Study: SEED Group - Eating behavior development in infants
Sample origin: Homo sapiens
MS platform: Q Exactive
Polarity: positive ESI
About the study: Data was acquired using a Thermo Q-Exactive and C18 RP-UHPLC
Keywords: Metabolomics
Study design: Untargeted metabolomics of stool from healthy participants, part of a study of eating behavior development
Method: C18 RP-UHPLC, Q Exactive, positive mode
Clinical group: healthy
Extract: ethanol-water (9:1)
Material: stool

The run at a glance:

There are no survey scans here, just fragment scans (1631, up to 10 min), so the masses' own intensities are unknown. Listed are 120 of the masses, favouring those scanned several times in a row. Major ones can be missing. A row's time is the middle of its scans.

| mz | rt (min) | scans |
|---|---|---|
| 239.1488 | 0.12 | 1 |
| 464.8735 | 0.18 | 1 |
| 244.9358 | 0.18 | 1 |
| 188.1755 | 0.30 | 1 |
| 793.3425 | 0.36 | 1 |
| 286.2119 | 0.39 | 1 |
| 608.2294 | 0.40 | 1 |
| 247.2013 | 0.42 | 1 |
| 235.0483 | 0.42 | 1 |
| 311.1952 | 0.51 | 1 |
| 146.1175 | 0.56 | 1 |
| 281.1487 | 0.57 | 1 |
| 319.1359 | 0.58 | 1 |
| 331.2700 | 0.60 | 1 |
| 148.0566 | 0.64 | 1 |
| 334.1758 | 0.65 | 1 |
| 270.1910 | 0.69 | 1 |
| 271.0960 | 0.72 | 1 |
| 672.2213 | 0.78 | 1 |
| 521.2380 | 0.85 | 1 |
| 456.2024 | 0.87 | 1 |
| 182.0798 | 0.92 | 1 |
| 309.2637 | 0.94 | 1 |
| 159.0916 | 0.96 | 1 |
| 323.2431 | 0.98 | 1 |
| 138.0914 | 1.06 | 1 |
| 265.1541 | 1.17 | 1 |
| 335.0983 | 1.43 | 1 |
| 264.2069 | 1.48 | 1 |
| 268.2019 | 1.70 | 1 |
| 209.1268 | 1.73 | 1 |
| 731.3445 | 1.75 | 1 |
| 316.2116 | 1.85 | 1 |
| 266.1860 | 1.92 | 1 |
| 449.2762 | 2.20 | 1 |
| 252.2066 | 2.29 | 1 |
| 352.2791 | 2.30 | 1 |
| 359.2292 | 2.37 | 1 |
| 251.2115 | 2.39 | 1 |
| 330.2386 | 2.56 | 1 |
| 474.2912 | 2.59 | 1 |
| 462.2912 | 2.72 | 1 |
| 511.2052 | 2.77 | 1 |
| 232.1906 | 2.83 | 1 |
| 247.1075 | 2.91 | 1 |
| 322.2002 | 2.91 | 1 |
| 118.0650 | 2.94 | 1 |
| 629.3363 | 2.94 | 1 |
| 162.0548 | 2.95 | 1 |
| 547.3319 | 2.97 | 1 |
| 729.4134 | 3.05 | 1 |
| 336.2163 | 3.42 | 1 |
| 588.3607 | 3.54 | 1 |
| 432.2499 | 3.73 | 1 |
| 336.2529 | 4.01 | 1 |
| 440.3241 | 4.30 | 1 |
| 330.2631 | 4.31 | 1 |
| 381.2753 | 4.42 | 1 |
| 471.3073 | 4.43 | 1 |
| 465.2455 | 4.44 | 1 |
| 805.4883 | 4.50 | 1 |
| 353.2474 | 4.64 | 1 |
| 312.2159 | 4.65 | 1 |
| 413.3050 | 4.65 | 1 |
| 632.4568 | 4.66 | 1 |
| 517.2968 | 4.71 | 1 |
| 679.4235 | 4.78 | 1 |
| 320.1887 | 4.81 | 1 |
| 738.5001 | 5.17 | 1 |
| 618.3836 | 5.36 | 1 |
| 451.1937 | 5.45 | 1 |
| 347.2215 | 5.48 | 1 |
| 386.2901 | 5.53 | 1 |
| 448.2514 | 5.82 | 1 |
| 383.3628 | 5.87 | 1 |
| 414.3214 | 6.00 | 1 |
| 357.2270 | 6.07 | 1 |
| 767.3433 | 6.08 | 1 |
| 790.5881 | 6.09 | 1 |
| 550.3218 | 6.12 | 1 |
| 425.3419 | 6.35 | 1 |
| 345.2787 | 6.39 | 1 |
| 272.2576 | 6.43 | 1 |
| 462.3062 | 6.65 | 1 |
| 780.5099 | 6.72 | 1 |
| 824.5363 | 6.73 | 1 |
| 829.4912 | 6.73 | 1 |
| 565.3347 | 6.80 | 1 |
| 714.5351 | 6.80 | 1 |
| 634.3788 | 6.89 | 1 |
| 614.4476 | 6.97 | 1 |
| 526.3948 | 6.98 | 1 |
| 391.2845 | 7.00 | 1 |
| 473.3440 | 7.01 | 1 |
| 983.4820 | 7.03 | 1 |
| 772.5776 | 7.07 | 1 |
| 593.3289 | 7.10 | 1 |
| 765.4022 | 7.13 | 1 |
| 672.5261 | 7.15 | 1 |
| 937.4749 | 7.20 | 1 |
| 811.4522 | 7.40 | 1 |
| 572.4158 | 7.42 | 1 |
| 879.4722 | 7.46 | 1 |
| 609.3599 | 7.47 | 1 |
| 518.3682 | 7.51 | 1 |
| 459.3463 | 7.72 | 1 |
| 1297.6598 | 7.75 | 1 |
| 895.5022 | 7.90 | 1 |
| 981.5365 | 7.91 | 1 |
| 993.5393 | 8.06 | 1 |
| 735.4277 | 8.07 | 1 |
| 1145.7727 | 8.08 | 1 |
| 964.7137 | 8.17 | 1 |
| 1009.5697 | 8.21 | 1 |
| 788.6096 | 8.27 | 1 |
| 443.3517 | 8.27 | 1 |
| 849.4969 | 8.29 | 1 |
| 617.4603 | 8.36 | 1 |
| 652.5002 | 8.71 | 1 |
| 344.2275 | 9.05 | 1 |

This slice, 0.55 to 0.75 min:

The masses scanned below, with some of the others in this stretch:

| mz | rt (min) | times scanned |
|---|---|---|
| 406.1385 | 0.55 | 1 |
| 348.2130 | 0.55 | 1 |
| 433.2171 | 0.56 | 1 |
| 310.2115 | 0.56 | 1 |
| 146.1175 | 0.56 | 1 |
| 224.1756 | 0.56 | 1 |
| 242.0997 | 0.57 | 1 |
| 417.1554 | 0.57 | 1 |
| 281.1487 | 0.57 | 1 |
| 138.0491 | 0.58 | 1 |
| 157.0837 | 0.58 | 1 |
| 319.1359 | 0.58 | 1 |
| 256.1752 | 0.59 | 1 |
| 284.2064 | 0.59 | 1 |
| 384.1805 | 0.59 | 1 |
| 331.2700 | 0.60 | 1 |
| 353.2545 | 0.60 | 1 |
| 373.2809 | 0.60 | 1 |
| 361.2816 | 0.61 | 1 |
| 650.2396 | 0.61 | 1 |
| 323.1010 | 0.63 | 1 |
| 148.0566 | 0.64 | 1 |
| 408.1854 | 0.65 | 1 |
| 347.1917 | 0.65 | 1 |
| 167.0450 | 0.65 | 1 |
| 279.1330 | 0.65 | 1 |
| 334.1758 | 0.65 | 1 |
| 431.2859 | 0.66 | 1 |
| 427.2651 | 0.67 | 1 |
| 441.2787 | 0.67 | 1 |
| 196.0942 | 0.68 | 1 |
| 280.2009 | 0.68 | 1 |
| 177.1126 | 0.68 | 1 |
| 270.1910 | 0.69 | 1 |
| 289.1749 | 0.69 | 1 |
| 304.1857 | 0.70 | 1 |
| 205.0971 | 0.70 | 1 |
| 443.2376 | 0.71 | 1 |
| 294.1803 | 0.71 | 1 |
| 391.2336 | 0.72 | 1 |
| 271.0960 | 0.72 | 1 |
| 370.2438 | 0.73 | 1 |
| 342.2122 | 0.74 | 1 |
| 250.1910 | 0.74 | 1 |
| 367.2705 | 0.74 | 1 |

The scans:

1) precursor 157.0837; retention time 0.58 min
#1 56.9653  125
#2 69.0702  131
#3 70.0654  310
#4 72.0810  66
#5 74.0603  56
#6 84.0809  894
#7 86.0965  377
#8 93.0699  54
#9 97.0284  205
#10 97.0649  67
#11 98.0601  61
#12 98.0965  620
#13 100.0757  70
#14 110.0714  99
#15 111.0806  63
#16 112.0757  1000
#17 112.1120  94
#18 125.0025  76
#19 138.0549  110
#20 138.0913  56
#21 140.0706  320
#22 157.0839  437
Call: Fragments with one fitting formula: 84.0809 C5H10N+. Often a marker: 84.0809 (lysine or pipecolate immonium); isomers are possible.

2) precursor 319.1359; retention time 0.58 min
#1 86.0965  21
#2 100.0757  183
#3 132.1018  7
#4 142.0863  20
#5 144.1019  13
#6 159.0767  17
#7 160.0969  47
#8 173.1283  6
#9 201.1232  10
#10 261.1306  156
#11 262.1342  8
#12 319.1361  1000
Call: Fragments with one fitting formula: 160.0969 C7H14NO3+, 142.0863 C7H12NO2+, 86.0965 C5H12N+.

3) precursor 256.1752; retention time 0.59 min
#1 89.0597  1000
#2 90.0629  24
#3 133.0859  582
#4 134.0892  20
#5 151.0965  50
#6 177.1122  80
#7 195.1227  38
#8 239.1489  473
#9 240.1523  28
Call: Mass differences fit NH3 to 239.1489. [M+NH4]+ of C10H22O6; probably pentaethylene glycol, OCCOCCOCCOCCOCCO or a near isomer. (p = 0.75).
Chance of each structure for C10H22O6 [M+NH4]+:
pentaethylene glycol, OCCOCCOCCOCCOCCO 0.46
not listed 0.54

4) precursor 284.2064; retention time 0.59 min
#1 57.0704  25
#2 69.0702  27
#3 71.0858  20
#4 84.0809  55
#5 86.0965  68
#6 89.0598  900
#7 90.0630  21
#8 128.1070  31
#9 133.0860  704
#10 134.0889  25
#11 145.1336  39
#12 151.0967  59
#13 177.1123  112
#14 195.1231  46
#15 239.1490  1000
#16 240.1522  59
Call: Mass differences fit C2H7N to 239.1490. Tentatively 3,6,9,12,15-Pentaoxaheptadecan-1-ol, CCOCCOCCOCCOCCOCCO (C12H26O6, [M+NH4]+). (p = 0.54). Class: Organooxygen compounds.
Chance of each structure for C12H26O6 [M+NH4]+:
3,6,9,12,15-Pentaoxaheptadecan-1-ol, CCOCCOCCOCCOCCOCCO 0.54
not listed 0.46

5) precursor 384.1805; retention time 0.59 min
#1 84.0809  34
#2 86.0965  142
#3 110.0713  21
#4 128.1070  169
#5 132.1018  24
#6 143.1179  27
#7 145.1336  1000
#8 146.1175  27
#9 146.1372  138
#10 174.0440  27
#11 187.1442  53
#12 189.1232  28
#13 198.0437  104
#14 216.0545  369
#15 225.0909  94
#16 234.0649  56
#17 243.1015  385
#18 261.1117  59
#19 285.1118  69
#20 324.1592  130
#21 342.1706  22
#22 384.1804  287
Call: Mass differences fit C2H4O2 to 324.1592. Fragments with one fitting formula: 86.0965 C5H12N+.

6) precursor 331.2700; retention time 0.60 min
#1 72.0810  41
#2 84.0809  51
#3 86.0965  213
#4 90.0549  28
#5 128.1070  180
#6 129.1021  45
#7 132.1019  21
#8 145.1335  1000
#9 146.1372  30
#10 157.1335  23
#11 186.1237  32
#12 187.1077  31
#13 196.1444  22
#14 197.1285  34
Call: Fragments with one fitting formula: 86.0965 C5H12N+, 84.0809 C5H10N+. Often a marker: 86.0965 (leucine or isoleucine immonium); isomers are possible. Formula candidates: C16H35N4O3+ 0.22.

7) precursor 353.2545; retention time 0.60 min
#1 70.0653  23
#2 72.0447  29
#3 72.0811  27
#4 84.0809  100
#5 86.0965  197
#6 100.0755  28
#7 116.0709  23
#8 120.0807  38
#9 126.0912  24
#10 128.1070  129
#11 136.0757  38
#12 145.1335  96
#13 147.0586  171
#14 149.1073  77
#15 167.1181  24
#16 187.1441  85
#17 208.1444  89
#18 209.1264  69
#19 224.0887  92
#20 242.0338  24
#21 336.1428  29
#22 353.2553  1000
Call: Fragments with one fitting formula: 149.1073 C9H13N2+, 136.0757 C8H10NO+, 120.0807 C8H10N+, 86.0965 C5H12N+, 84.0809 C5H10N+. Often a marker: 136.0757 (tyrosine immonium), 120.0807 (phenylalanine immonium), 86.0965 (leucine or isoleucine immonium); isomers are possible.

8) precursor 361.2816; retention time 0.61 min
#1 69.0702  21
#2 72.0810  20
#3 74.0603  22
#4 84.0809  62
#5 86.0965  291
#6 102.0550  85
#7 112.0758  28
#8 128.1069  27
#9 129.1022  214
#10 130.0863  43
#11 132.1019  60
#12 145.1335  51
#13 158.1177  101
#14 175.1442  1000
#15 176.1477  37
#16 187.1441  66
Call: Fragments with one fitting formula: 158.1177 C8H16NO2+, 102.0550 C4H8NO2+, 86.0965 C5H12N+, 84.0809 C5H10N+. Often a marker: 86.0965 (leucine or isoleucine immonium); isomers are possible.

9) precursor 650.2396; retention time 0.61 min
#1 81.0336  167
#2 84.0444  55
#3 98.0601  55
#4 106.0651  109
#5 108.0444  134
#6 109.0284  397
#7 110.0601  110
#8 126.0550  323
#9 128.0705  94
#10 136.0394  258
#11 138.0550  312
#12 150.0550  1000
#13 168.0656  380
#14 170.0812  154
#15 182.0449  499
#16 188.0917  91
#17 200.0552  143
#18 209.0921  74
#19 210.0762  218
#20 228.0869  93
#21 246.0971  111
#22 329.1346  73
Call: Fragments with one fitting formula: 106.0651 C7H8N+, 98.0601 C5H8NO+, 84.0444 C4H6NO+, 81.0336 C5H5O+. Formula candidates: C26H40N3O16+ 0.22.

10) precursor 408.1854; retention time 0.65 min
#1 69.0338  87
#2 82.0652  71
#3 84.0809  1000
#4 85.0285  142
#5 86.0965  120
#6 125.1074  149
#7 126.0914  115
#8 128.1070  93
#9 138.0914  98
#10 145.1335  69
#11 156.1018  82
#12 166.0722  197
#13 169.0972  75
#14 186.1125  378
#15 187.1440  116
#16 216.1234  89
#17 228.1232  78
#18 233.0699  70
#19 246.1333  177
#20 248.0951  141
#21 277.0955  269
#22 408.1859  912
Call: Mass differences fit C6H10O5 to 246.1333, C12H20O10 to 84.0809. Fragments with one fitting formula: 125.1074 C7H13N2+, 86.0965 C5H12N+, 85.0285 C4H5O2+, 84.0809 C5H10N+, 69.0338 C4H5O+. Often a marker: 84.0809 (lysine or pipecolate immonium); isomers are possible.

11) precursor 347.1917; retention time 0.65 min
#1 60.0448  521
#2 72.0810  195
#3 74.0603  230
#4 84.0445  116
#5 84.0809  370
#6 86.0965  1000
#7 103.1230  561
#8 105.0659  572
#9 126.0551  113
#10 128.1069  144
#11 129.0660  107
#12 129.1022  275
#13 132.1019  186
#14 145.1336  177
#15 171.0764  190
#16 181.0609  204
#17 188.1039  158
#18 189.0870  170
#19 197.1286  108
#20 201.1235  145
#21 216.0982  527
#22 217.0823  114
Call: Fragments: 216.0982 C8H14N3O4+, 105.0659 C3H9N2O2+, 103.1230 C5H15N2+, 86.0965 C5H12N+. Tentatively Ser-Gln-Ile, CCC(C)C(NC(=O)C(CCC(N)=O)NC(=O)C(N)CO)C(=O)O or a related isomer (C14H26N4O6, [M+H]+). (p = 0.52). Class: Carboxylic acids and derivatives.
Chance of each structure for C14H26N4O6 [M+H]+:
Ser-Gln-Ile, CCC(C)C(NC(=O)C(CCC(N)=O)NC(=O)C(N)CO)C(=O)O 0.13
Ser-Gln-Leu, CC(C)CC(NC(=O)C(CCC(N)=O)NC(=O)C(N)CO)C(=O)O 0.10
not listed 0.77

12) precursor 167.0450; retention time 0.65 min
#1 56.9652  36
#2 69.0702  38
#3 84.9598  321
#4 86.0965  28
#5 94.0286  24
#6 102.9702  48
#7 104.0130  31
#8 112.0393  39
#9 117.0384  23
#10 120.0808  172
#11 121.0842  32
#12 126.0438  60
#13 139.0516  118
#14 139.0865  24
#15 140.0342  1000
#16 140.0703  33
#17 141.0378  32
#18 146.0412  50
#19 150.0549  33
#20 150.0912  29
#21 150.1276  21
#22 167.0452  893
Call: Probably not a sample metabolite as such: calcium adduct ion, CaCH11N4O3+. (p = 0.51)

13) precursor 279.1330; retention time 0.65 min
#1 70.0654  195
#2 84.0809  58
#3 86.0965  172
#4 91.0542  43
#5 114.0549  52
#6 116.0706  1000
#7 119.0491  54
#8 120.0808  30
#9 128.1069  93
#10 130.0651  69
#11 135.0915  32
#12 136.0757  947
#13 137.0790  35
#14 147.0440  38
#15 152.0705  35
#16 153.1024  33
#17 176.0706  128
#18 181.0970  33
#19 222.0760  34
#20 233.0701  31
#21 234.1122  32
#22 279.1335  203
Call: Level 3: C14H18N2O4 | [M+H]+ | tyrosyl-proline or isomer | NC(Cc1ccc(O)cc1)C(=O)N1CCCC1C(=O)O. (Organic acids and derivatives / Carboxylic acids and derivatives)

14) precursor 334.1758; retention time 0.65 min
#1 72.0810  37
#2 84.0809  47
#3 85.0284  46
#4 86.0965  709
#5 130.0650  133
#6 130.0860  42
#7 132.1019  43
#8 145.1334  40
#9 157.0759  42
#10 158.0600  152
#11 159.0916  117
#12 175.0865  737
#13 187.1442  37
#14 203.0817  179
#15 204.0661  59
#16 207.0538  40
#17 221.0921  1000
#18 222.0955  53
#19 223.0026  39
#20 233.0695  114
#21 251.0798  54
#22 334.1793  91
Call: Peaks explained: 221.0921 C11H13N2O3+, 203.0817 C11H11N2O2+, 175.0865 C10H11N2O+, 158.0600 C10H8NO+, 130.0650 C9H8N+, 86.0965 C5H12N+. C17H24N3O4+; most likely C17H23N3O4 as [M+H]+. No structure assigned. (p = 0.95).
Chance of each structure for C17H23N3O4 [M+H]+:
CC(C)CC(N)C(=O)NC(CC1C(=O)Nc2ccccc21)C(=O)O (in silico) 0.11
not listed 0.89

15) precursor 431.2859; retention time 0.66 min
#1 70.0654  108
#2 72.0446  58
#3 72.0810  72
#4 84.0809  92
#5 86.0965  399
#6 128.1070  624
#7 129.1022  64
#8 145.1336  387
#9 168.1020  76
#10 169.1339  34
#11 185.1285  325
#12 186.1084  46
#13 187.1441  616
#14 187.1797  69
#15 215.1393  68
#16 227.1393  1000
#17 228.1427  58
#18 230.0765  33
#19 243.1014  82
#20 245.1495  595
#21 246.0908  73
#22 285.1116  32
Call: Fragments with one fitting formula: 145.1336 C7H17N2O+, 86.0965 C5H12N+, 84.0809 C5H10N+, 72.0810 C4H10N+, 70.0654 C4H8N+. Often a marker: 86.0965 (leucine or isoleucine immonium); isomers are possible. Formula candidates: C20H39N4O6+ 0.16.

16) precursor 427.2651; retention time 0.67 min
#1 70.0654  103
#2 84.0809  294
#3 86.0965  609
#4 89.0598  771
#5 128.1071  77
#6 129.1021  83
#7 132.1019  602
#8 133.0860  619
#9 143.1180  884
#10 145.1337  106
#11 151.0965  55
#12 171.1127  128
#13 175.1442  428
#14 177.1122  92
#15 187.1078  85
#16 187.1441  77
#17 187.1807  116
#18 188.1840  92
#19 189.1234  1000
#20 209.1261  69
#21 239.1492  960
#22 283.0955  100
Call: Fragments with one fitting formula: 145.1337 C7H17N2O+, 143.1180 C7H15N2O+, 89.0598 C4H9O2+, 86.0965 C5H12N+, 84.0809 C5H10N+. Often a marker: 89.0598 (polyethylene glycol unit), 86.0965 (leucine or isoleucine immonium), 84.0809 (lysine or pipecolate immonium); isomers are possible.

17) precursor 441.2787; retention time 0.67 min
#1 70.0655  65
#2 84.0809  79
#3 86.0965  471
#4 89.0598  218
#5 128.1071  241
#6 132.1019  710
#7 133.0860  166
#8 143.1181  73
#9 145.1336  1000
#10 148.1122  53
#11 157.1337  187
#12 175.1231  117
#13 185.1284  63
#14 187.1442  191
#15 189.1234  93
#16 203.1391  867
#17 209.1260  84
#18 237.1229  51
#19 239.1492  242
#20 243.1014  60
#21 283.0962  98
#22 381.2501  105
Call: Fragments with one fitting formula: 157.1337 C8H17N2O+, 128.1071 C7H14NO+, 89.0598 C4H9O2+, 86.0965 C5H12N+, 84.0809 C5H10N+. Often a marker: 89.0598 (polyethylene glycol unit), 86.0965 (leucine or isoleucine immonium); isomers are possible.

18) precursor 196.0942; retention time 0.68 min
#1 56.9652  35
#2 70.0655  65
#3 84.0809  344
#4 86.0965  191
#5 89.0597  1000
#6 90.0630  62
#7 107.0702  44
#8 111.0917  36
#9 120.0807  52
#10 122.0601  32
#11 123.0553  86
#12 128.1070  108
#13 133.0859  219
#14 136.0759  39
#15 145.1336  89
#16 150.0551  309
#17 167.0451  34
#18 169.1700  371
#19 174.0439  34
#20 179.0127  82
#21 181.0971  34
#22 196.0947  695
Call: Fragment formulas: 128.1070 C7H14NO+, 89.0597 C4H9O2+, 86.0965 C5H12N+, 84.0809 C5H10N+. Tentative composition C8H15NNaO3+. (p = 0.69).
Chance of each structure for C8H15NO3 [M+Na]+:
N-acetyl-l-leucine, CC(=O)NC(CC(C)C)C(=O)O 0.10
N-Acetyl-allo-isoleucine, CCC(C)C(NC(C)=O)C(=O)O 0.04
not listed 0.86

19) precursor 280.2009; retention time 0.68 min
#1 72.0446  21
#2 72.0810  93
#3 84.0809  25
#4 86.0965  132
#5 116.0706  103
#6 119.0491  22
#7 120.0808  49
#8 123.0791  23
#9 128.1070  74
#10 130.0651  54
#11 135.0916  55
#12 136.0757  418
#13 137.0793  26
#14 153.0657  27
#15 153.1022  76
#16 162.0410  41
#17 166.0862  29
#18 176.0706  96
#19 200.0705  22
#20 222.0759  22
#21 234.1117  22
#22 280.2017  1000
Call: Fragments with one fitting formula: 135.0916 C8H11N2+, 120.0808 C8H10N+, 116.0706 C5H10NO2+, 86.0965 C5H12N+, 72.0810 C4H10N+. Often a marker: 86.0965 (leucine or isoleucine immonium); isomers are possible. Formula candidates: C15H26N3O2+ 0.11.

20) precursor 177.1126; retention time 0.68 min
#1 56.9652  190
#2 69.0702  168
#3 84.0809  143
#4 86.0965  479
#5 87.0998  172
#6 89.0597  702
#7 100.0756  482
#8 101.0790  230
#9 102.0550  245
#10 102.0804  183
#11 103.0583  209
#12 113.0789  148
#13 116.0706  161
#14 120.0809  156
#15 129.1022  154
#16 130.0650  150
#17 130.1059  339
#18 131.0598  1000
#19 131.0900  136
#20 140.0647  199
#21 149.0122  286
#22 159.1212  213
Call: Possibly a dimer of the ion at 89.0597. Mass differences fit C2H5NO2 to 102.0804. Fragments with one fitting formula: 131.0598 C8H7N2+, 102.0550 C4H8NO2+, 89.0597 C4H9O2+, 86.0965 C5H12N+, 69.0702 C5H9+. Often a marker: 89.0597 (polyethylene glycol unit), 86.0965 (leucine or isoleucine immonium); isomers are possible.

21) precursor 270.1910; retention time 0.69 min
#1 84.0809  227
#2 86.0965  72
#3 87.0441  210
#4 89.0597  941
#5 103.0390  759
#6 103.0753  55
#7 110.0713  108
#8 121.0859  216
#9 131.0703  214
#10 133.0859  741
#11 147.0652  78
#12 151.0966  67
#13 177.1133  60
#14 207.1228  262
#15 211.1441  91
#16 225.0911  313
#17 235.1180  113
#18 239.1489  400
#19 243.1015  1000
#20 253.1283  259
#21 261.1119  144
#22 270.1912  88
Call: Mass differences fit CH5N to 239.1489. Tentative composition C12H24N5O2+. A better scan would help confirm this.

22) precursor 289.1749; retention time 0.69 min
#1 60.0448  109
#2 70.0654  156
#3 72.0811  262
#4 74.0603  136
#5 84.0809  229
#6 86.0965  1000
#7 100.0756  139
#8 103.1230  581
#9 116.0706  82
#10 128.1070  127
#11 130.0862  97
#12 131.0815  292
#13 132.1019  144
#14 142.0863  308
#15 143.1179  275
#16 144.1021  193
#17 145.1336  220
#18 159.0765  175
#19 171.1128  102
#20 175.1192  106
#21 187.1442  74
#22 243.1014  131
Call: Fragments: 142.0863 C7H12NO2+, 131.0815 C5H11N2O2+, 103.1230 C5H15N2+, 86.0965 C5H12N+. Tentative composition C13H25N2O5+. (p = 0.83) Class: Carboxylic acids and derivatives.

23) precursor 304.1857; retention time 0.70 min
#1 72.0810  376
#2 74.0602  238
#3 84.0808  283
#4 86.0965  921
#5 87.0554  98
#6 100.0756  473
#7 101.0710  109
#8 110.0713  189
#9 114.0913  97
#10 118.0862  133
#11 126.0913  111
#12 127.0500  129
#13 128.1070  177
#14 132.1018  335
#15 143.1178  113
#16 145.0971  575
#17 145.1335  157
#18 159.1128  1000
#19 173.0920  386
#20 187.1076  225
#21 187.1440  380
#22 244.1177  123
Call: C13H26N3O5+; most likely C13H25N3O5 as [M+H]+. No structure assigned. (p = 0.87)

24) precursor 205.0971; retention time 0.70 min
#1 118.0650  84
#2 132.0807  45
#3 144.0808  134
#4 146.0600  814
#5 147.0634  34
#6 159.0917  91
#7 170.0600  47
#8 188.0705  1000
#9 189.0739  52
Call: [M+H]+, C11H12N2O2, NC(Cc1c[nH]c2ccccc12)C(=O)O, Tryptophan [level 2] The spectrum does not separate it from O=C(O)CNCc1c[nH]c2ccccc12.

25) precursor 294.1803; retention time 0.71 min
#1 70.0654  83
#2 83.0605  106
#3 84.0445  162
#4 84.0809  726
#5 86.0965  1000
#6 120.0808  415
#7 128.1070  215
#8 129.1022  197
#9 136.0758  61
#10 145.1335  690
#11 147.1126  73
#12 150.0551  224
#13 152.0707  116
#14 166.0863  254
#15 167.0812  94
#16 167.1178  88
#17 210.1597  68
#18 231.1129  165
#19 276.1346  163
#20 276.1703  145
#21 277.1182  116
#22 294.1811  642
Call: Mass differences fit H2O to 276.1703. C15H24N3O3+; most likely C15H23N3O3 as [M+H]+. No structure assigned. (p = 0.90). Class: Carboxylic acids and derivatives. A better scan would help confirm this.
Chance of each structure for C15H23N3O3 [M+H]+:
Lysylphenylalanine, NCCCCC(N)C(=O)NC(Cc1ccccc1)C(=O)O 0.43
phenylalanyllysine, NCCCCC(NC(=O)C(N)Cc1ccccc1)C(=O)O 0.04
not listed 0.53

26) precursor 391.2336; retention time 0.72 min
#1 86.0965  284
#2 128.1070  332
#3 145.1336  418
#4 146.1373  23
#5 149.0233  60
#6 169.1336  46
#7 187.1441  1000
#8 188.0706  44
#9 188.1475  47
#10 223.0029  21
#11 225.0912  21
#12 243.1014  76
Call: Tentative composition C20H31N4O4+. (p = 0.51)

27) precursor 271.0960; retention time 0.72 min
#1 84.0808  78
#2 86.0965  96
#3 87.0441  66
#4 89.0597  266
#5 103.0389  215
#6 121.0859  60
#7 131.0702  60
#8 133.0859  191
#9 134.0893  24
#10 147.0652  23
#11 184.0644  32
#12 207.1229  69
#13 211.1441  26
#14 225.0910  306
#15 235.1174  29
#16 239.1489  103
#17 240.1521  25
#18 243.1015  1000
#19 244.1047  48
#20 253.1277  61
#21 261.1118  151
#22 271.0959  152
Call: Mass differences fit CO to 243.1015, CH2O2 to 225.0910. Fragments with one fitting formula: 103.0389 C4H7O3+, 89.0597 C4H9O2+, 87.0441 C4H7O2+. Often a marker: 89.0597 (polyethylene glycol unit); isomers are possible. Formula candidates: C16H15O4+ 0.92. Top candidate: [M+H]+ of C16H14O4.

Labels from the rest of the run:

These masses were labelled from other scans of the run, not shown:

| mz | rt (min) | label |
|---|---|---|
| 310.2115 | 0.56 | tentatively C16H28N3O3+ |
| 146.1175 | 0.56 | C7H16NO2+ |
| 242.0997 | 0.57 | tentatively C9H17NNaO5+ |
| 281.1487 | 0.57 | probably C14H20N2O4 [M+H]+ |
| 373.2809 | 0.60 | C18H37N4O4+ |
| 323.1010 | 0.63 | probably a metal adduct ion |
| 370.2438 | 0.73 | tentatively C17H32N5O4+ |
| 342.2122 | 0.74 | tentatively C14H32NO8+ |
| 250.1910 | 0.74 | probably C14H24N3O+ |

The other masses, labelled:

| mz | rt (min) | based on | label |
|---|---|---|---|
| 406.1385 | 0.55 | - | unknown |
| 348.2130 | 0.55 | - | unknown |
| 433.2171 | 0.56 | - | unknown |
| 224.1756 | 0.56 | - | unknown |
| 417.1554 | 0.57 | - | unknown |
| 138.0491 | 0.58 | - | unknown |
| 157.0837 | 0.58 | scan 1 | unknown |
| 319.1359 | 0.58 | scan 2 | unknown |
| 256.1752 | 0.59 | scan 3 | likely pentaethylene glycol or an isomer, C10H22O6 [M+NH4]+, usually a lab contaminant |
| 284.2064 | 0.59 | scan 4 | tentatively 3,6,9,12,15-Pentaoxaheptadecan-1-ol, C12H26O6 [M+NH4]+, usually a lab contaminant |
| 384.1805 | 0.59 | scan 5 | unknown |
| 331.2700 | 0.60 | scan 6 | unknown |
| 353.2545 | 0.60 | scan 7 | unknown |
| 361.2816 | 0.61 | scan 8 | unknown |
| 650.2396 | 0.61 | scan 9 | unknown |
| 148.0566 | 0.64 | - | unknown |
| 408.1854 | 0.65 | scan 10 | unknown |
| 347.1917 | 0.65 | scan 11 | tentatively Ser-Gln-Ile or an isomer, C14H26N4O6 [M+H]+ |
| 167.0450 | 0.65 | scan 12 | probably a calcium adduct ion |
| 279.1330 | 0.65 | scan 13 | tentatively tyrosyl-proline or an isomer, C14H18N2O4 [M+H]+ |
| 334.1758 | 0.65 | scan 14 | probably C17H23N3O4 [M+H]+ |
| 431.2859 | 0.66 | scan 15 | unknown |
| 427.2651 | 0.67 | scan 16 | unknown |
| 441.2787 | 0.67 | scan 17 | unknown |
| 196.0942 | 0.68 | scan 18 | tentatively C8H15NNaO3+ |
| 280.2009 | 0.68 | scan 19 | unknown |
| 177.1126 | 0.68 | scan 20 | unknown |
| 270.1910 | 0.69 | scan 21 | tentatively C12H24N5O2+ |
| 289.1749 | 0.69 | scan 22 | tentatively C13H25N2O5+ |
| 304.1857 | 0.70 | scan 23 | probably C13H25N3O5 [M+H]+ |
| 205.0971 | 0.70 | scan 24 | putatively Tryptophan or an isomer, C11H12N2O2 [M+H]+ |
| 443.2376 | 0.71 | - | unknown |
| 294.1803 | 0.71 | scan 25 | probably C15H23N3O3 [M+H]+ |
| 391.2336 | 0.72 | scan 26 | tentatively C20H31N4O4+ |
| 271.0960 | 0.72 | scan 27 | unknown |
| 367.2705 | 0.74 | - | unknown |